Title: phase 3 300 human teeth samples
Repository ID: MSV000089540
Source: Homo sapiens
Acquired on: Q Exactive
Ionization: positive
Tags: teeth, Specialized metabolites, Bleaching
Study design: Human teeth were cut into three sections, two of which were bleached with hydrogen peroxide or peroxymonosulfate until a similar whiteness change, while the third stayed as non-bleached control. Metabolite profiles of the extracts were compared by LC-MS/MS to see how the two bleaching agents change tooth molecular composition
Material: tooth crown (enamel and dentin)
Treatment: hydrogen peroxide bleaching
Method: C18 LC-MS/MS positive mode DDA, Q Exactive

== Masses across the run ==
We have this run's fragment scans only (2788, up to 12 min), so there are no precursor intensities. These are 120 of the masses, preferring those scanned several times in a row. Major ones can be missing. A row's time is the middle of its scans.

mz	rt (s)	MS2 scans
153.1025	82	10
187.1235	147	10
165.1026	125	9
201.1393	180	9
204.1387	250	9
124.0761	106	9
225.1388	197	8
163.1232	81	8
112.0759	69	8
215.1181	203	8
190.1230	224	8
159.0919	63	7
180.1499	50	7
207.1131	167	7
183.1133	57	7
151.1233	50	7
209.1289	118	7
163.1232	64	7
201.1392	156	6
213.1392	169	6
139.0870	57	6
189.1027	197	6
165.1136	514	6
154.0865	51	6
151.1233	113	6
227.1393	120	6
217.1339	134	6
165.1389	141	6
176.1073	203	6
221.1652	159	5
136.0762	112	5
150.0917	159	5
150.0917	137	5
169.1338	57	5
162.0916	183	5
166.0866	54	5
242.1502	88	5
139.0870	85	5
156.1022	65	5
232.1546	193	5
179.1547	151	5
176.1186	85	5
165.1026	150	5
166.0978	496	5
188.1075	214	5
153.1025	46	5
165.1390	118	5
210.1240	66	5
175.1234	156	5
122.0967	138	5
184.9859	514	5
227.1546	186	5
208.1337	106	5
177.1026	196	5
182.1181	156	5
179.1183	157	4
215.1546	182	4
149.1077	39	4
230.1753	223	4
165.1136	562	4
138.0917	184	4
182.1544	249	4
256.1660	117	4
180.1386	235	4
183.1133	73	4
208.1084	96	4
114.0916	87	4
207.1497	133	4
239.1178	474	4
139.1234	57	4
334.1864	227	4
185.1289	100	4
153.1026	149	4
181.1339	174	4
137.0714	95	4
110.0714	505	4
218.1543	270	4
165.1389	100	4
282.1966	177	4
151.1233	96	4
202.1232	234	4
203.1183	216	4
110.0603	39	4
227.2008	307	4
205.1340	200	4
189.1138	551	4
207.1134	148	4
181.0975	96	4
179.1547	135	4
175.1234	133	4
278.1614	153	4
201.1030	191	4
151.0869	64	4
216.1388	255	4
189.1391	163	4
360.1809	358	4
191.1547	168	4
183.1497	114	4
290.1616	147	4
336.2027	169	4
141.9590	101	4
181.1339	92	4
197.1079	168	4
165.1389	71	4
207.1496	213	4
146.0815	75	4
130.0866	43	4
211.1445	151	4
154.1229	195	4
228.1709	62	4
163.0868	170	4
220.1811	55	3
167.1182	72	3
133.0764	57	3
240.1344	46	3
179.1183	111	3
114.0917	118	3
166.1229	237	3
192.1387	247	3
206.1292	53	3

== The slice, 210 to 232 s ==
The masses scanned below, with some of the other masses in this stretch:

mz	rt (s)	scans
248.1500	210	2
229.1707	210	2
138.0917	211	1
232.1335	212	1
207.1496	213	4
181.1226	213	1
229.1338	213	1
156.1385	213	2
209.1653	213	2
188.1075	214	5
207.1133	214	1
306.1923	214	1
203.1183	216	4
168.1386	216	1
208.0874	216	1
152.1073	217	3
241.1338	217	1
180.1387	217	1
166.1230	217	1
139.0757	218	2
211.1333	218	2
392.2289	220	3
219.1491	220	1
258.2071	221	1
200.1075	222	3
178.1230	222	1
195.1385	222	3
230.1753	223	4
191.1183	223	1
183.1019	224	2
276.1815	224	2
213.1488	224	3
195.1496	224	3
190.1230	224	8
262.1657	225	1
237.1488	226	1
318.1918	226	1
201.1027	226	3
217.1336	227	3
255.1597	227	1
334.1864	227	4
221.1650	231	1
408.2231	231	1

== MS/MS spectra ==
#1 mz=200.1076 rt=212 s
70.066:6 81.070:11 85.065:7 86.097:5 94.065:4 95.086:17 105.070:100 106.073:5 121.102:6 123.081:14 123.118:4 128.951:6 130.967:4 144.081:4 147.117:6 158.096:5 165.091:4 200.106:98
By mass alone: 121.102 C9H13+, 105.070 C8H9+, 81.070 C6H9+. Ranked ion formulas (unconfirmed): C13H14NO+ 0.48. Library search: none.

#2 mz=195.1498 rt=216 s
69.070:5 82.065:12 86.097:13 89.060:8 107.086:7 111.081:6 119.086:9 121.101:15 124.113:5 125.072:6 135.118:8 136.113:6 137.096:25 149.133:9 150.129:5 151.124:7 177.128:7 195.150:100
Ion formula C11H19N2O+; adduct and structure open. Estimated probability 0.91.
Peaks:
195.150 precursor
151.124 C9H15N2+ loss of C2H4O
150.129 C10H16N+ loss of CH3NO
137.096 C9H13O+ loss of C2H6N2
136.113 C9H14N+ loss of C2H5NO
135.118 C10H15+ loss of CH4N2O
125.072 C6H9N2O+ loss of C5H10
124.113 C8H14N+ loss of C3H5NO
121.101 C9H13+ loss of C2H6N2O
119.086 C9H11+ loss of C2H8N2O
111.081 C7H11O+ loss of C4H8N2
107.086 C8H11+ loss of C3H8N2O
86.097 C5H12N+
82.065 C5H8N+
69.070 C5H9+

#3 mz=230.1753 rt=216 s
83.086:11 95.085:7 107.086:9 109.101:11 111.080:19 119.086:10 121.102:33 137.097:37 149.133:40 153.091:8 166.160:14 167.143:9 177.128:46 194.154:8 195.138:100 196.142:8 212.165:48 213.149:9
Ion formula C12H24NO3+; adduct and structure open. Estimated probability 1.00.
Peaks:
213.149 C12H21O3+ loss of NH3
212.165 C12H22NO2+ loss of H2O
195.138 C12H19O2+ loss of H2O + NH3
194.154 C12H20NO+ loss of 2 H2O
177.128 C12H17O+ loss of 2 H2O + NH3
167.143 C11H19O+ loss of CH5NO2
166.160 C11H20N+ loss of CH2O2 + H2O
153.091 C9H13O2+
149.133 C11H17+
137.097 C9H13O+
121.102 C9H13+
119.086 C9H11+
111.080 C7H11O+
109.101 C8H13+
107.086 C8H11+
95.085 C7H11+
83.086 C6H11+

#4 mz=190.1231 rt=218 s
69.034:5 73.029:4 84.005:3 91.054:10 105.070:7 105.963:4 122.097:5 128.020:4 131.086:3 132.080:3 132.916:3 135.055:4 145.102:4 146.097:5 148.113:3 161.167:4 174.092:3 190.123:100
Best ion formula, uncertain: C12H16NO+. Estimated probability 0.50.
Peaks:
190.123 precursor
174.092 C11H12NO+ loss of CH4
148.113 C10H14N+ loss of C2H2O
146.097 C10H12N+ loss of C2H4O
145.102 C11H13+ loss of CH3NO
131.086 C10H11+ loss of C2H5NO
122.097 C8H12N+ loss of C4H4O
105.070 C8H9+ loss of C4H7NO
91.054 C7H7+ loss of C5H9NO
69.034 C4H5O+

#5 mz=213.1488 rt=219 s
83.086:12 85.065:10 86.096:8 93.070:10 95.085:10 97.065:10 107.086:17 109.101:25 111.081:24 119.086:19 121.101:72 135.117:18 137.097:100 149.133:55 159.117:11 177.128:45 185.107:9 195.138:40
Likely formula C12H20O3 ([M+H]+, ion C12H21O3+). Estimated probability 0.92.
Peaks:
195.138 C12H19O2+ loss of H2O
177.128 C12H17O+ loss of 2 H2O
159.117 C12H15+ loss of 3 H2O
149.133 C11H17+ loss of CH2O2 + H2O
137.097 C9H13O+ loss of C3H8O2
135.117 C10H15+ loss of C2H6O3
121.101 C9H13+ loss of C3H8O3
119.086 C9H11+
111.081 C7H11O+
109.101 C8H13+
107.086 C8H11+
97.065 C6H9O+
95.085 C7H11+
93.070 C7H9+
85.065 C5H9O+
83.086 C6H11+

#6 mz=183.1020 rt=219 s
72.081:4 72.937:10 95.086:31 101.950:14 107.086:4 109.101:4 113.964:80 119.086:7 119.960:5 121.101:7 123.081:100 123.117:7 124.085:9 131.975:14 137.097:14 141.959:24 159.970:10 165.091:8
Likely formula C10H14O3 ([M+H]+, ion C10H15O3+). Estimated probability 0.81.
Peaks:
165.091 C10H13O2+ loss of H2O
137.097 C9H13O+ loss of CH2O2
123.081 C8H11O+ loss of C2H4O2
121.101 C9H13+ loss of CH2O3
119.086 C9H11+ loss of CH2O2 + H2O
109.101 C8H13+ loss of C2H2O3
107.086 C8H11+ loss of C2H4O3
95.086 C7H11+ loss of C3H4O3

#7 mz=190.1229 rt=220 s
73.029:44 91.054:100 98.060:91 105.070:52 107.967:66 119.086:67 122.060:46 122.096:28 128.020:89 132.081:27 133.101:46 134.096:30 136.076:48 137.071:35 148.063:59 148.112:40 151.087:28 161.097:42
Best ion formula, uncertain: C12H16NO+. Estimated probability 0.85.
Ranked candidates for C12H17NO2 [M+H-H2O]+:
Ciclopirox, Cc1cc(C2CCCCC2)n(O)c(=O)c1 22%
not listed 78%
Peaks:
161.097 C11H13O+ loss of CH3N
148.112 C10H14N+ loss of C2H2O
136.076 C8H10NO+ loss of C4H6
134.096 C9H12N+ loss of C3H4O
133.101 C10H13+ loss of C2H3NO
132.081 C9H10N+ loss of C3H6O
122.096 C8H12N+ loss of C4H4O
122.060 C7H8NO+ loss of C5H8
119.086 C9H11+ loss of C3H5NO
105.070 C8H9+ loss of C4H7NO
98.060 C5H8NO+ loss of C7H8
91.054 C7H7+ loss of C5H9NO

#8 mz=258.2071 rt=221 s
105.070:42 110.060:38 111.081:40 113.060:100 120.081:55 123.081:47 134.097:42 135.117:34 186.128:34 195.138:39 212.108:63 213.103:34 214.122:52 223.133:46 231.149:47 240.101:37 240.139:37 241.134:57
Best ion formula, uncertain: C14H28NO3+. A better scan would help confirm this. Estimated probability 0.77.
Peaks:
195.138 C12H19O2+
135.117 C10H15+
134.097 C9H12N+
123.081 C8H11O+
120.081 C8H10N+
113.060 C6H9O2+
111.081 C7H11O+
110.060 C6H8NO+
105.070 C8H9+

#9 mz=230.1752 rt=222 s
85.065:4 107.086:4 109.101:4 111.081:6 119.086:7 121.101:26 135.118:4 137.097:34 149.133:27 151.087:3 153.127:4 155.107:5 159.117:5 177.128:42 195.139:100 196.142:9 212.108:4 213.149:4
Elutes with scan 5, and together they fit one molecule, C12H20O3, as [M+H]+ there and [M+NH4]+ here. That would make the ion C12H24NO3+.
Peaks:
195.139 C12H19O2+ loss of H2O + NH3
177.128 C12H17O+ loss of 2 H2O + NH3
159.117 C12H15+
155.107 C9H15O2+ loss of C3H9NO
153.127 C10H17O+ loss of C2H7NO2
149.133 C11H17+
137.097 C9H13O+
121.101 C9H13+
119.086 C9H11+
111.081 C7H11O+
109.101 C8H13+
85.065 C5H9O+

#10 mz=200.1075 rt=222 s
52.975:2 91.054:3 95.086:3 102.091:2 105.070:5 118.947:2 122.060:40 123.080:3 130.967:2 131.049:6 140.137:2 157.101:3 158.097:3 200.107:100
Best ion formula, uncertain: C13H14NO+. Estimated probability 0.77.
Peaks:
200.107 precursor
158.097 C11H12N+ loss of C2H2O
157.101 C12H13+ loss of HNCO
131.049 C9H7O+ loss of C4H7N
123.080 C8H11O+ loss of C5H3N
122.060 C7H8NO+ loss of C6H6
105.070 C8H9+ loss of C5H5NO
95.086 C7H11+
91.054 C7H7+

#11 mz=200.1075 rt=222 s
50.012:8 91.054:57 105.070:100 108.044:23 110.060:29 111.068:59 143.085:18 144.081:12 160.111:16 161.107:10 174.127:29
Best ion formula, uncertain: C13H14NO+. Estimated probability 0.85.
Peaks:
144.081 C10H10N+ loss of C3H4O
143.085 C11H11+ loss of C2H3NO
110.060 C6H8NO+ loss of C7H6
108.044 C6H6NO+ loss of C7H8
105.070 C8H9+ loss of C5H5NO
91.054 C7H7+

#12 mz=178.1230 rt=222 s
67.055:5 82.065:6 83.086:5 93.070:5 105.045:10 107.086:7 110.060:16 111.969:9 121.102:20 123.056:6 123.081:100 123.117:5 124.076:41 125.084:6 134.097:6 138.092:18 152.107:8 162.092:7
Likely formula C11H15NO ([M+H]+, ion C11H16NO+). Estimated probability 0.72.
Peaks:
162.092 C10H12NO+ loss of CH4
152.107 C9H14NO+ loss of C2H2
138.092 C8H12NO+ loss of C3H4
134.097 C9H12N+ loss of C2H4O
124.076 C7H10NO+ loss of C4H6
123.117 C9H15+ loss of C2HNO
123.081 C8H11O+ loss of C3H5N
121.102 C9H13+ loss of C2H3NO
110.060 C6H8NO+ loss of C5H8
107.086 C8H11+ loss of C3H5NO
93.070 C7H9+ loss of C4H7NO
83.086 C6H11+ loss of C5H5NO
82.065 C5H8N+ loss of C6H8O
67.055 C5H7+

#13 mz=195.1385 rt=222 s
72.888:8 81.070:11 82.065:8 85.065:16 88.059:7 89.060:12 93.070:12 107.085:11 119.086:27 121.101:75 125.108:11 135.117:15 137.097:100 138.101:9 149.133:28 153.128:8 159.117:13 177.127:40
Elutes with scan 5, and the two masses fit one molecule, C12H20O3, as [M+H]+ there and [M+H-H2O]+ here. The ion is then C12H19O2+.
Peaks:
177.127 C12H17O+ loss of H2O
159.117 C12H15+ loss of 2 H2O
153.128 C10H17O+ loss of C2H2O
149.133 C11H17+ loss of CH2O2
137.097 C9H13O+ loss of C3H6O
135.117 C10H15+ loss of C2H4O2
121.101 C9H13+ loss of C3H6O2
119.086 C9H11+ loss of C3H8O2
107.085 C8H11+ loss of C4H8O2
93.070 C7H9+
85.065 C5H9O+
81.070 C6H9+

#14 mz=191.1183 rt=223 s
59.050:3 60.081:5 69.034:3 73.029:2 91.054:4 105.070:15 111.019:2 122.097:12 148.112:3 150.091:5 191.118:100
Ion formula C11H15N2O+; adduct and structure open. Estimated probability 0.96.
Peaks:
191.118 precursor
150.091 C9H12NO+ loss of C2H3N
148.112 C10H14N+ loss of HNCO
122.097 C8H12N+ loss of C3H3NO
105.070 C8H9+ loss of C3H6N2O
91.054 C7H7+
69.034 C4H5O+
60.081 C3H10N+
59.050 C3H7O+

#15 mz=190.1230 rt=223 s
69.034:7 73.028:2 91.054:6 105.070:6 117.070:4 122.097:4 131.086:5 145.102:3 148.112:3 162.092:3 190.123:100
Ion formula C12H16NO+; adduct and structure open. Estimated probability 1.00.
Peaks:
190.123 precursor
162.092 C10H12NO+ loss of C2H4
148.112 C10H14N+ loss of C2H2O
145.102 C11H13+ loss of CH3NO
131.086 C10H11+ loss of C2H5NO
122.097 C8H12N+ loss of C4H4O
117.070 C9H9+ loss of C3H7NO
105.070 C8H9+ loss of C4H7NO
91.054 C7H7+ loss of C5H9NO
69.034 C4H5O+

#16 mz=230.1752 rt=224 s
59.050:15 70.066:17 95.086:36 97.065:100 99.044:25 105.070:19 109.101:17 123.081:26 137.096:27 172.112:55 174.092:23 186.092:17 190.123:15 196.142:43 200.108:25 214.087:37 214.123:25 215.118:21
Comes out with scan 5, and the two masses fit one molecule, C12H20O3, as [M+H]+ there and [M+NH4]+ here. The ion is then C12H24NO3+.
Peaks:
137.096 C9H13O+
123.081 C8H11O+
109.101 C8H13+
105.070 C8H9+
99.044 C5H7O2+
97.065 C6H9O+
95.086 C7H11+
59.050 C3H7O+

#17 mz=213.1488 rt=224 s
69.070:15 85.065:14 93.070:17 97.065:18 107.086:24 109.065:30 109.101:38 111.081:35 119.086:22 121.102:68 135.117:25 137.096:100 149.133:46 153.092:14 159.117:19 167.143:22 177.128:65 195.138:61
Ion formula C12H21O3+; adduct and structure open. Estimated probability 1.00.
Peaks:
195.138 C12H19O2+ loss of H2O
177.128 C12H17O+ loss of 2 H2O
167.143 C11H19O+ loss of CH2O2
159.117 C12H15+ loss of 3 H2O
153.092 C9H13O2+ loss of C3H8O
149.133 C11H17+ loss of CH2O2 + H2O
137.096 C9H13O+ loss of C3H8O2
135.117 C10H15+ loss of C2H6O3
121.102 C9H13+ loss of C3H8O3
119.086 C9H11+
111.081 C7H11O+
109.101 C8H13+
109.065 C7H9O+
107.086 C8H11+
97.065 C6H9O+
93.070 C7H9+
85.065 C5H9O+
69.070 C5H9+

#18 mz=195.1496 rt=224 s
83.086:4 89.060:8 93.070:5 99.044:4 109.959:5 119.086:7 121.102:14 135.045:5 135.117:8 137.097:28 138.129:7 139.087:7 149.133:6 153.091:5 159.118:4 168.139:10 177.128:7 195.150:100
Elutes with scan 12, and the two masses fit one molecule, C11H15NO, as [M+H]+ there and [M+NH4]+ here. The ion is then C11H19N2O+.
Peaks:
195.150 precursor
168.139 C10H18NO+ loss of HCN
139.087 C7H11N2O+ loss of C4H8
138.129 C9H16N+ loss of C2H3NO
137.097 C9H13O+ loss of C2H6N2
135.117 C10H15+ loss of CH4N2O
121.102 C9H13+ loss of C2H6N2O
119.086 C9H11+ loss of C2H8N2O
93.070 C7H9+
83.086 C6H11+

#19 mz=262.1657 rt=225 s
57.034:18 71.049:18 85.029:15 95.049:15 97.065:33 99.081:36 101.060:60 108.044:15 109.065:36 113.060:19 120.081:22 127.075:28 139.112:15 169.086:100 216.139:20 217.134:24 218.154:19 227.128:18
Ion formula C12H24NO5+; adduct and structure open. A better scan would help confirm this. Estimated probability 0.93.
Peaks:
227.128 C12H19O4+ loss of H2O + NH3
169.086 C9H13O3+
139.112 C9H15O+
127.075 C7H11O2+
113.060 C6H9O2+
109.065 C7H9O+
101.060 C5H9O2+
99.081 C6H11O+
97.065 C6H9O+
95.049 C6H7O+
85.029 C4H5O2+
71.049 C4H7O+
57.034 C3H5O+

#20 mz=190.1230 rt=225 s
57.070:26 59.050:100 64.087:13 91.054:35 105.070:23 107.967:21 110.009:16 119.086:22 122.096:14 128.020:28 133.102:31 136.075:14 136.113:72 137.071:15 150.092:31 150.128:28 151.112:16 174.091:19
Ion formula C12H16NO+; adduct and structure open. Estimated probability 0.99.
Peaks:
174.091 C11H12NO+ loss of CH4
151.112 C10H15O+ loss of C2HN
150.092 C9H12NO+ loss of C3H4
136.113 C9H14N+ loss of C3H2O
136.075 C8H10NO+ loss of C4H6
133.102 C10H13+ loss of C2H3NO
122.096 C8H12N+ loss of C4H4O
119.086 C9H11+ loss of C3H5NO
105.070 C8H9+ loss of C4H7NO
91.054 C7H7+ loss of C5H9NO
59.050 C3H7O+
57.070 C4H9+

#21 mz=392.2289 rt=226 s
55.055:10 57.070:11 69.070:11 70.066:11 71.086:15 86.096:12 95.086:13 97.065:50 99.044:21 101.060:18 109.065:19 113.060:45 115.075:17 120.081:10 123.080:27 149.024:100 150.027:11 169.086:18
Likely formula C18H30O8 ([M+NH4]+, ion C18H34NO8+). Estimated probability 0.95.
Peaks:
169.086 C9H13O3+
149.024 C8H5O3+
123.080 C8H11O+
115.075 C6H11O2+
113.060 C6H9O2+
109.065 C7H9O+
101.060 C5H9O2+
99.044 C5H7O2+
97.065 C6H9O+
95.086 C7H11+
71.086 C5H11+
69.070 C5H9+
57.070 C4H9+
55.055 C4H7+

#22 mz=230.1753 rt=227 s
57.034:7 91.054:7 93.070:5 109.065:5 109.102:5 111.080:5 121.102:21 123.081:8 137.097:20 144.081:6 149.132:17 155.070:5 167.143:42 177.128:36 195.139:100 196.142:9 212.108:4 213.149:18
Comes out with scan 5, and the two masses fit one molecule, C12H20O3, as [M+H]+ there and [M+NH4]+ here. The ion is then C12H24NO3+.
Peaks:
213.149 C12H21O3+ loss of NH3
195.139 C12H19O2+ loss of H2O + NH3
177.128 C12H17O+ loss of 2 H2O + NH3
167.143 C11H19O+ loss of CH5NO2
149.132 C11H17+
137.097 C9H13O+
123.081 C8H11O+
121.102 C9H13+
111.080 C7H11O+
109.102 C8H13+
109.065 C7H9O+
93.070 C7H9+
91.054 C7H7+
57.034 C3H5O+

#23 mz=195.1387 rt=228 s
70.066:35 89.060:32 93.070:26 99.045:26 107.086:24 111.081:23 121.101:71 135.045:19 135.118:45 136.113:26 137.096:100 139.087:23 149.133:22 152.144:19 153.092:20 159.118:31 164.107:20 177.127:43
Elutes with scan 5, and the two masses fit one molecule, C12H20O3, as [M+H]+ there and [M+H-H2O]+ here. Going by this scan only: Precursor loses H2O to 177.127, 2 H2O to 159.118, CH2O2 to 149.133, C2H4O2 to 135.118. By mass alone: 164.107 C10H14NO+, 153.092 C9H13O2+, 149.133 C11H17+, 139.087 C7H11N2O+, 137.096 C9H13O+, 136.113 C9H14N+, 135.118 C10H15+, 121.101 C9H13+, 111.081 C7H11O+, 107.086 C8H11+, 99.045 C5H7O2+, 93.070 C7H9+, 89.060 C4H9O2+. No confident formula. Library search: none.

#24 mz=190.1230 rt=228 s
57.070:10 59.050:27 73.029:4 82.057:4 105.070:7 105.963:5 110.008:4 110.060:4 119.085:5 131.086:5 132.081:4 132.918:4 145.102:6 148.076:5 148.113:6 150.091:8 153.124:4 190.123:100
Best ion formula, uncertain: C12H16NO+. Estimated probability 0.84.
Peaks:
190.123 precursor
150.091 C9H12NO+ loss of C3H4
148.113 C10H14N+ loss of C2H2O
148.076 C9H10NO+ loss of C3H6
145.102 C11H13+ loss of CH3NO
132.081 C9H10N+ loss of C3H6O
131.086 C10H11+ loss of C2H5NO
119.085 C9H11+ loss of C3H5NO
110.060 C6H8NO+ loss of C6H8
105.070 C8H9+ loss of C4H7NO
59.050 C3H7O+
57.070 C4H9+

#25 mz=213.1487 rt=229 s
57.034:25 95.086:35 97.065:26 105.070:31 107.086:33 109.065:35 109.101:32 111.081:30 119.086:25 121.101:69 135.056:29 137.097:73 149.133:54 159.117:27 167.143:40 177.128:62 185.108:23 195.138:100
Ion formula C12H21O3+; adduct and structure open. Estimated probability 1.00.
Peaks:
195.138 C12H19O2+ loss of H2O
177.128 C12H17O+ loss of 2 H2O
167.143 C11H19O+ loss of CH2O2
159.117 C12H15+ loss of 3 H2O
149.133 C11H17+ loss of CH2O2 + H2O
137.097 C9H13O+ loss of C3H8O2
121.101 C9H13+ loss of C3H8O3
119.086 C9H11+
111.081 C7H11O+
109.101 C8H13+
109.065 C7H9O+
107.086 C8H11+
105.070 C8H9+
97.065 C6H9O+
95.086 C7H11+
57.034 C3H5O+

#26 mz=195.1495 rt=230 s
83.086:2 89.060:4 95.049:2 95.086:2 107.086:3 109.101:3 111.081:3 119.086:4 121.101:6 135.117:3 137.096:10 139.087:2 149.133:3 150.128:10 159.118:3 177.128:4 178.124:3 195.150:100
Elutes with scan 12, and together they fit one molecule, C11H15NO, as [M+H]+ there and [M+NH4]+ here. The ion is then C11H19N2O+.
Peaks:
195.150 precursor
178.124 C11H16NO+ loss of NH3
150.128 C10H16N+ loss of CH3NO
139.087 C7H11N2O+ loss of C4H8
137.096 C9H13O+ loss of C2H6N2
135.117 C10H15+ loss of CH4N2O
121.101 C9H13+ loss of C2H6N2O
119.086 C9H11+ loss of C2H8N2O
111.081 C7H11O+ loss of C4H8N2
109.101 C8H13+ loss of C3H6N2O
107.086 C8H11+ loss of C3H8N2O
95.086 C7H11+
95.049 C6H7O+
83.086 C6H11+

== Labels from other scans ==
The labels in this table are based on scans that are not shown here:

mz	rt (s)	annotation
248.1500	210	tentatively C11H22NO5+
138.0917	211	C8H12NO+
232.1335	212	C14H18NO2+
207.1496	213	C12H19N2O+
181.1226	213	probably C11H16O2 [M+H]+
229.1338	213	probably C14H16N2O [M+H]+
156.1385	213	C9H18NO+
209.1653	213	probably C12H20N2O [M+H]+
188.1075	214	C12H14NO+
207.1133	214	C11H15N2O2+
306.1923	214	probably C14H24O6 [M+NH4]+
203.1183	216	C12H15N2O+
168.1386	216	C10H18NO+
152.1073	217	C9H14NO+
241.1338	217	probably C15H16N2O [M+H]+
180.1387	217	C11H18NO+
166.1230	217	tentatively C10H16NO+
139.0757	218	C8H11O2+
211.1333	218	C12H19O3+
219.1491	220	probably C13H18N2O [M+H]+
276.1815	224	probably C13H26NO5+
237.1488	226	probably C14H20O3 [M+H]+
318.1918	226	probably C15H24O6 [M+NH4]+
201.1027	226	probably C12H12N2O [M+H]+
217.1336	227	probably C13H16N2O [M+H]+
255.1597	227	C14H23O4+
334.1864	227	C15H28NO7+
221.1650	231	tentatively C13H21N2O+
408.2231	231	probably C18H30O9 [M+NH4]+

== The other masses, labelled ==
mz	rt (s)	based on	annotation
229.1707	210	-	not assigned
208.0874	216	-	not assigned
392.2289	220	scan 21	probably C18H30O8 [M+NH4]+
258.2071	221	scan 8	tentatively C14H28NO3+
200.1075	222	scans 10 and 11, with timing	probably [M+H-NH3]+ of the molecule that gives 217.1336 (C13H16N2O)
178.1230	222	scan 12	probably C11H15NO [M+H]+
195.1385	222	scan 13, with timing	probably [M+H-H2O]+ of the molecule that gives 213.1488 (C12H20O3)
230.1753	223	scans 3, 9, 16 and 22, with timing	probably [M+NH4]+ of the molecule that gives 213.1488 (C12H20O3)
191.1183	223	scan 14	C11H15N2O+
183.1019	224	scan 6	probably C10H14O3 [M+H]+
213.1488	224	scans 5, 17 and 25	probably C12H20O3 [M+H]+
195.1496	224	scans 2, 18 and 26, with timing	probably [M+NH4]+ of the molecule that gives 178.1230 (C11H15NO)
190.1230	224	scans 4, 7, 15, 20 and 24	tentatively C12H16NO+
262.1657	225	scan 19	probably C12H24NO5+

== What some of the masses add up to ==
- At 222 s, 2 masses probably come from one molecule, C11H15NO: 178.1230 [M+H]+ and 195.1496 [M+NH4]+.
- At 224 s, 3 masses probably come from one molecule, C12H20O3: 213.1488 [M+H]+, 230.1753 [M+NH4]+ and 195.1385 [M+H-H2O]+.
- At 227 s, 2 masses probably come from one molecule, C13H16N2O: 217.1336 [M+H]+ and 200.1075 [M+H-NH3]+.